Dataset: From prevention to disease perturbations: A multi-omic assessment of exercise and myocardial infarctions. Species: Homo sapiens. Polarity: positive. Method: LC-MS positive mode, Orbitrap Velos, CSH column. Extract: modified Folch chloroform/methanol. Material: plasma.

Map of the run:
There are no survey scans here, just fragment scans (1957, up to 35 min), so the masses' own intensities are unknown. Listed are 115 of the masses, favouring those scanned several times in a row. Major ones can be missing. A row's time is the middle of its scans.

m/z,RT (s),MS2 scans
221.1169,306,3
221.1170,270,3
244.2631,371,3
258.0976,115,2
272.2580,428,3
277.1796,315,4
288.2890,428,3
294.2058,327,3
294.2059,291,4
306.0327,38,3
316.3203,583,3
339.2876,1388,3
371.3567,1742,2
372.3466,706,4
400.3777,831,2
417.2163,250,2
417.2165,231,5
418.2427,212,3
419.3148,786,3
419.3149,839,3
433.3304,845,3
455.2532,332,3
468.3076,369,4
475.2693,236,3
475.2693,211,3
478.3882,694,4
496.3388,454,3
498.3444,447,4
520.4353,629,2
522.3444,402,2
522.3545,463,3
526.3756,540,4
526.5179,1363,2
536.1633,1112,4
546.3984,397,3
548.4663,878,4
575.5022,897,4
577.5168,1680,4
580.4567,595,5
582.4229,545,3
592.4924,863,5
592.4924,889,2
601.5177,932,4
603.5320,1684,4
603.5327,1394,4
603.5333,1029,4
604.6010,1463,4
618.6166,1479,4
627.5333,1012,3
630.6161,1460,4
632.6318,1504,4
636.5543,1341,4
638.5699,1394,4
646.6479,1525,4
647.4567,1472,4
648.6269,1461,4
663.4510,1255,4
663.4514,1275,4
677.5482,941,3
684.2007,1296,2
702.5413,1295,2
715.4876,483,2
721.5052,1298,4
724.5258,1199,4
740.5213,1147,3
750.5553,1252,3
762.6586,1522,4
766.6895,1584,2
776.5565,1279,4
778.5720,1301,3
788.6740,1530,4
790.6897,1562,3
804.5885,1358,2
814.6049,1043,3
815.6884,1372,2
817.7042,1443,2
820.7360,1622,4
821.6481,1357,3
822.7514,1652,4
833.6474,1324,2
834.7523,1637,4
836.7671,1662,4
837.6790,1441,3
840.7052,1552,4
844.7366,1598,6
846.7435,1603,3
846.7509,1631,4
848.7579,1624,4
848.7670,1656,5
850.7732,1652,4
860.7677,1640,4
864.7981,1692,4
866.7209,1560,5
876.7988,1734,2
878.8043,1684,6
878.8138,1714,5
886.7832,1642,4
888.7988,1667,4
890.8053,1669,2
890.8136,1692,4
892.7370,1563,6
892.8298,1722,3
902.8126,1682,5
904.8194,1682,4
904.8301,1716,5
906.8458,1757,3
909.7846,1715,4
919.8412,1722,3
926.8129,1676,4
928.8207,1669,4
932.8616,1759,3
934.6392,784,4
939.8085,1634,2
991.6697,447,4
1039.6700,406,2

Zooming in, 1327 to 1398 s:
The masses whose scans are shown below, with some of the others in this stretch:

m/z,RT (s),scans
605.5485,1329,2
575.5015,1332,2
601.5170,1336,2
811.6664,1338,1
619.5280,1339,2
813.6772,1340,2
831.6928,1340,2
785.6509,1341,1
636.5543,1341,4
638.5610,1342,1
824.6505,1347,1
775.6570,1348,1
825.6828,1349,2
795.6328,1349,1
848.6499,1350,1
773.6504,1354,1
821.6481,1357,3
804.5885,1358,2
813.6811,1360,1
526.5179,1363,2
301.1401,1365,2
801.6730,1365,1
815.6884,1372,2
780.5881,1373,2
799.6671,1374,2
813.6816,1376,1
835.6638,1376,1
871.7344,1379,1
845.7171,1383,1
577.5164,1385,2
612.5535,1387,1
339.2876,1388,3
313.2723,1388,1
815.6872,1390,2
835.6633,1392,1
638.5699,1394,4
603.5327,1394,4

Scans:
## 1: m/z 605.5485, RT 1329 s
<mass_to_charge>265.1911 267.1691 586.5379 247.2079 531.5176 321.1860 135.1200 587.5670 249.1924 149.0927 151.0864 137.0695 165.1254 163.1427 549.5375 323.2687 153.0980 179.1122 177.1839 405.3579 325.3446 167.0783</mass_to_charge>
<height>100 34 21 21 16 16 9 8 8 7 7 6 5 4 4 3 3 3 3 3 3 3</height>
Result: Best ion formula, uncertain: C39H73O4+. Some main peaks are unassigned, so the spectrum may be mixed.

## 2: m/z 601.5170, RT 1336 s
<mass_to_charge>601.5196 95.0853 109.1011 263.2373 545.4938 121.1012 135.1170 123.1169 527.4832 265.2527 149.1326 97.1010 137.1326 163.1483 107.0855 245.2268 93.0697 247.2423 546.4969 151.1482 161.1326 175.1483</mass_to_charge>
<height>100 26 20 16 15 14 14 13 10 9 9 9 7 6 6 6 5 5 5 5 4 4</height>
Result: Best ion formula, uncertain: C39H69O4+. Estimated probability 0.85.
Annotated peaks:
  93.0697 C7H9+
  95.0853 C7H11+
  97.1010 C7H13+
  107.0855 C8H11+
  109.1011 C8H13+
  121.1012 C9H13+
  123.1169 C9H15+
  135.1170 C10H15+
  137.1326 C10H17+
  149.1326 C11H17+
  151.1482 C11H19+
  161.1326 C12H17+
  163.1483 C12H19+
  175.1483 C13H19+
  245.2268 C18H29+
  247.2423 C18H31+
  263.2373 C18H31O+
  265.2527 C18H33O+
  527.4832 C36H63O2+ (C3H6O2 lost)
  545.4938 C36H65O3+ (C3H4O lost)
  601.5196 precursor

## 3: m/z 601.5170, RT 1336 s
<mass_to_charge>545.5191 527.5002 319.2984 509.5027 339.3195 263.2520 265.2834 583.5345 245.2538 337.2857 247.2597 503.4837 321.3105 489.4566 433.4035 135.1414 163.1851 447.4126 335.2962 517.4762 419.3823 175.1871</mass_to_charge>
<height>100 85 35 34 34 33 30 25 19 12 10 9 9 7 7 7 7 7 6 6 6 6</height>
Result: Best ion formula, uncertain: C39H69O4+. Some main peaks are unassigned, so the spectrum may be mixed.

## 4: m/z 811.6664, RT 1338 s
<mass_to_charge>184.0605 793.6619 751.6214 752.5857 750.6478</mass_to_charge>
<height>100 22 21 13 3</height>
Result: Best ion formula, uncertain: C47H92N2O6P+.

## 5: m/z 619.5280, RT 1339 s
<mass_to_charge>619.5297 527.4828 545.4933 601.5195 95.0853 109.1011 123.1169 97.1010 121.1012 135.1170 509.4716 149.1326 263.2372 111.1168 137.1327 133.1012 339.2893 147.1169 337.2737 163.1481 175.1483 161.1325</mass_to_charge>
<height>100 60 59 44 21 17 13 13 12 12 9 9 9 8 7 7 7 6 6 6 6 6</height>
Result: Best ion formula, uncertain: C39H71O5+.
Annotated peaks:
  95.0853 C7H11+
  97.1010 C7H13+
  109.1011 C8H13+
  111.1168 C8H15+
  121.1012 C9H13+
  123.1169 C9H15+
  133.1012 C10H13+
  135.1170 C10H15+
  137.1327 C10H17+
  147.1169 C11H15+
  149.1326 C11H17+
  161.1325 C12H17+
  163.1481 C12H19+
  175.1483 C13H19+
  263.2372 C18H31O+
  337.2737 C21H37O3+
  339.2893 C21H39O3+
  509.4716 C36H61O+
  527.4828 C36H63O2+ (C3H8O3 lost)
  545.4933 C36H65O3+ (C3H6O2 lost)
  601.5195 C39H69O4+ (H2O lost)
  619.5297 precursor

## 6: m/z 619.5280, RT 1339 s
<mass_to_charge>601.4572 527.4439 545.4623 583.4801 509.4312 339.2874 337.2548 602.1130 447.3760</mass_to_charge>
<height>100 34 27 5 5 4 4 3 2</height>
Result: Best ion formula, uncertain: C39H71O5+. This scan alone may not settle the call. Some main peaks are unassigned, so the spectrum may be mixed.

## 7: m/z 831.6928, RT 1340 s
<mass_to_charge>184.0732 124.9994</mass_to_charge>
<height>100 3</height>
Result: C47H96N2O7P+; most likely C47H95N2O7P as [M+H]+. No structure assigned. Estimated probability 0.85.
Annotated peaks:
  184.0732 C5H15NO4P+

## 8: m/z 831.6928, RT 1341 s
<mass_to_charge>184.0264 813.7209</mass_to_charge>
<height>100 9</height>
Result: Best ion formula, uncertain: C47H96N2O7P+. This scan alone may not settle the call.

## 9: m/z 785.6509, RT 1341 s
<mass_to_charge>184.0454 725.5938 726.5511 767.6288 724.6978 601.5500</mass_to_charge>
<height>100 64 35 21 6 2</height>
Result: Best ion formula, uncertain: C45H90N2O6P+.

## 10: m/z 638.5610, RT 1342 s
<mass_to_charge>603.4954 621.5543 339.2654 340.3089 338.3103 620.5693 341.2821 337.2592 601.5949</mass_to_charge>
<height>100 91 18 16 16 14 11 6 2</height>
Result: Best ion formula, uncertain: C39H74NO5+. What was isolated is the M+2 isotope of that ion.

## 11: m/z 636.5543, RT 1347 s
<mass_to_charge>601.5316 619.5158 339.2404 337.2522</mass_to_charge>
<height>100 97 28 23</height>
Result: Ion formula C39H74NO5+; adduct and structure open. This scan alone may not settle the call.

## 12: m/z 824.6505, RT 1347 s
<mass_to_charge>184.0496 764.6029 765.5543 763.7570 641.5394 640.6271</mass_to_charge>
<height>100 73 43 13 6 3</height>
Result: Best ion formula, uncertain: C48H91NO7P+. This scan alone may not settle the call.

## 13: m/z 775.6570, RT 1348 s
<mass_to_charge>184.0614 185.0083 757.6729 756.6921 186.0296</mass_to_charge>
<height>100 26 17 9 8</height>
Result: A weak lead: SM 39:1;O2, C44H89N2O6P, [M+H]+. What was isolated is the M+2 isotope of that ion. Estimated probability 0.70.

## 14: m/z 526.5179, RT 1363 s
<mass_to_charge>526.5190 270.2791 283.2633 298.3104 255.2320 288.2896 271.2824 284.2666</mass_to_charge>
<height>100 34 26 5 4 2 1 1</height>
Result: Ion formula C33H68NO3+; adduct and structure open. This scan alone may not settle the call. Estimated probability 0.97.
Annotated peaks:
  255.2320 C16H31O2+
  270.2791 C17H36NO+
  283.2633 C18H35O2+
  288.2896 C17H38NO2+
  298.3104 C19H40NO+
  526.5190 precursor

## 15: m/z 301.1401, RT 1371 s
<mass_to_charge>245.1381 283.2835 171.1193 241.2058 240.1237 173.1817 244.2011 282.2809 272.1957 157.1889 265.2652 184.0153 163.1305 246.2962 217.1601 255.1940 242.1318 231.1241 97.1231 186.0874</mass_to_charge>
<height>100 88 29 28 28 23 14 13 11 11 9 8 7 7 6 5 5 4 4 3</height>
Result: Best ion formula, uncertain: C16H22NaO4+. This scan alone may not settle the call.

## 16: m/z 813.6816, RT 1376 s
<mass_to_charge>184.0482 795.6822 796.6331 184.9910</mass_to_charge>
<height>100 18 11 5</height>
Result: Best ion formula, uncertain: C47H94N2O6P+. This scan alone may not settle the call.

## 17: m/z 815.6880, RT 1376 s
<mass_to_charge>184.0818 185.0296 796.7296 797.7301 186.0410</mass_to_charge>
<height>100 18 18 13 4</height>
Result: Best ion formula, uncertain: C47H94N2O6P+. What was isolated is the M+2 isotope of that ion.

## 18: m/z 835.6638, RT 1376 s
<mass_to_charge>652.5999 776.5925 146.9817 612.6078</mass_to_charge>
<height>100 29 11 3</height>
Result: Lipid SM 42:2;O2 (C47H93N2O6P, [M+Na]+); chains and positions are not fixed. Estimated probability 0.95.
Annotated peaks:
  146.9817 C2H5NaO4P+
  776.5925 C44H84NNaO6P+ (C3H9N lost)

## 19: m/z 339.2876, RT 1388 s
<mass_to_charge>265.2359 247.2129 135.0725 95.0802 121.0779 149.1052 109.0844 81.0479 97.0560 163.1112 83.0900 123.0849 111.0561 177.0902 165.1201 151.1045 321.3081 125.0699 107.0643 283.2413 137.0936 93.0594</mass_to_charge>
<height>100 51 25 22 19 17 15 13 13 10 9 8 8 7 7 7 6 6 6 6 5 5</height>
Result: Ion formula C21H39O3+; adduct and structure open. This scan alone may not settle the call. Some main peaks are unassigned, so the spectrum may be mixed.

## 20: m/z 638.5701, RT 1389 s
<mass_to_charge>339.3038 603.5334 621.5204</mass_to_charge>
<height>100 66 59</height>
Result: C39H76NO5+; most likely C39H72O5 as [M+NH4]+. No structure assigned. Estimated probability 0.84. Likely class: Glycerolipids.
Annotated peaks:
  339.3038 C25H39+
  603.5334 C39H71O4+ (H2O + NH3 lost)

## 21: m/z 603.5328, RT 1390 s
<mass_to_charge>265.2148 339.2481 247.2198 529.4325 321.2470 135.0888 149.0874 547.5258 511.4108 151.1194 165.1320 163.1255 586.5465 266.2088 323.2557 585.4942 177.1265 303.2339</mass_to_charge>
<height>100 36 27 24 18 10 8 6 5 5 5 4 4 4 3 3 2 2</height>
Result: Best ion formula, uncertain: C39H71O4+.

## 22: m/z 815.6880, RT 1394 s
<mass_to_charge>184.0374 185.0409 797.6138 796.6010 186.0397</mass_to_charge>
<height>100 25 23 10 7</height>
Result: A weak lead: SM 42:2;O2, C47H93N2O6P, [M+H]+. What was isolated is the M+2 isotope of that ion. Estimated probability 0.56.

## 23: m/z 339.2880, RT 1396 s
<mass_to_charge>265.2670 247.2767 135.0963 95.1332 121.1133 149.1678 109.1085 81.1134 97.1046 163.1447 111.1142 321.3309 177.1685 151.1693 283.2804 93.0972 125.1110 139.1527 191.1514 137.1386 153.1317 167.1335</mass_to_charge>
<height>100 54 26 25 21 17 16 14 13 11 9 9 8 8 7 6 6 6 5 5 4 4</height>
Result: Ion formula C21H39O3+; adduct and structure open. This scan alone may not settle the call. Some main peaks are unassigned, so the spectrum may be mixed.

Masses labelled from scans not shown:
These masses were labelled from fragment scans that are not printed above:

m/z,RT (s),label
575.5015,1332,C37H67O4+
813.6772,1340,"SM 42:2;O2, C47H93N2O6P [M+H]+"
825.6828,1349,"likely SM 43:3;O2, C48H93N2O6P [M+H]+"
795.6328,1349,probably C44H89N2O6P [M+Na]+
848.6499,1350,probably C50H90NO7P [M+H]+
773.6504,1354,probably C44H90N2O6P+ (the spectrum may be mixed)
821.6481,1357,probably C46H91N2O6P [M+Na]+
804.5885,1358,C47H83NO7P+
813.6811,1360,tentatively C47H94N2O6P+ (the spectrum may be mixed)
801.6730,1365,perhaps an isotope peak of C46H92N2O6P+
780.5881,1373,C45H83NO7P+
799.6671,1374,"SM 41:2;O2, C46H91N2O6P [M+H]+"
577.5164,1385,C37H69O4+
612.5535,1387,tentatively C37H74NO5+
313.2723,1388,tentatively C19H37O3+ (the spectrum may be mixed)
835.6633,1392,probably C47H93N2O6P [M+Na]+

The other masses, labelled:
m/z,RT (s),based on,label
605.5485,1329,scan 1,tentatively C39H73O4+ (the spectrum may be mixed)
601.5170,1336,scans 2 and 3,tentatively C39H69O4+
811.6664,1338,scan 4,tentatively C47H92N2O6P+
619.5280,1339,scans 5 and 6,tentatively C39H71O5+
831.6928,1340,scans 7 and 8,probably C47H95N2O7P [M+H]+
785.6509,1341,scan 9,tentatively C45H90N2O6P+
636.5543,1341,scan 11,probably C39H74NO5+
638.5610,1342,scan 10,perhaps an isotope peak of C39H74NO5+
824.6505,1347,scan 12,tentatively C48H91NO7P+
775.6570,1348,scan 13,perhaps an isotope peak of C44H90N2O6P+
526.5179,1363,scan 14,probably C33H68NO3+
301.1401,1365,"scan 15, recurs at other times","tentatively C16H22NaO4+ (perhaps background, or a peak's tail)"
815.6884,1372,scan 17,perhaps an isotope peak of C47H94N2O6P+
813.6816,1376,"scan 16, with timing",probably [M+H]+ of the molecule that gives 835.6638 (SM 42:2;O2)
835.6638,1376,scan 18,"SM 42:2;O2, C47H93N2O6P [M+Na]+"
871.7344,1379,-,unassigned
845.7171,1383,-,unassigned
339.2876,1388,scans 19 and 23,probably C21H39O3+ (the spectrum may be mixed)
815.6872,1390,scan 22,perhaps an isotope peak of C47H94N2O6P+
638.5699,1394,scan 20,probably C39H72O5 [M+NH4]+
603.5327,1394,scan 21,tentatively C39H71O4+

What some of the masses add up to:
- At 1376 s, 2 masses probably come from one molecule, SM 42:2;O2 (C47H93N2O6P): 835.6638 [M+Na]+ and 813.6816 [M+H]+.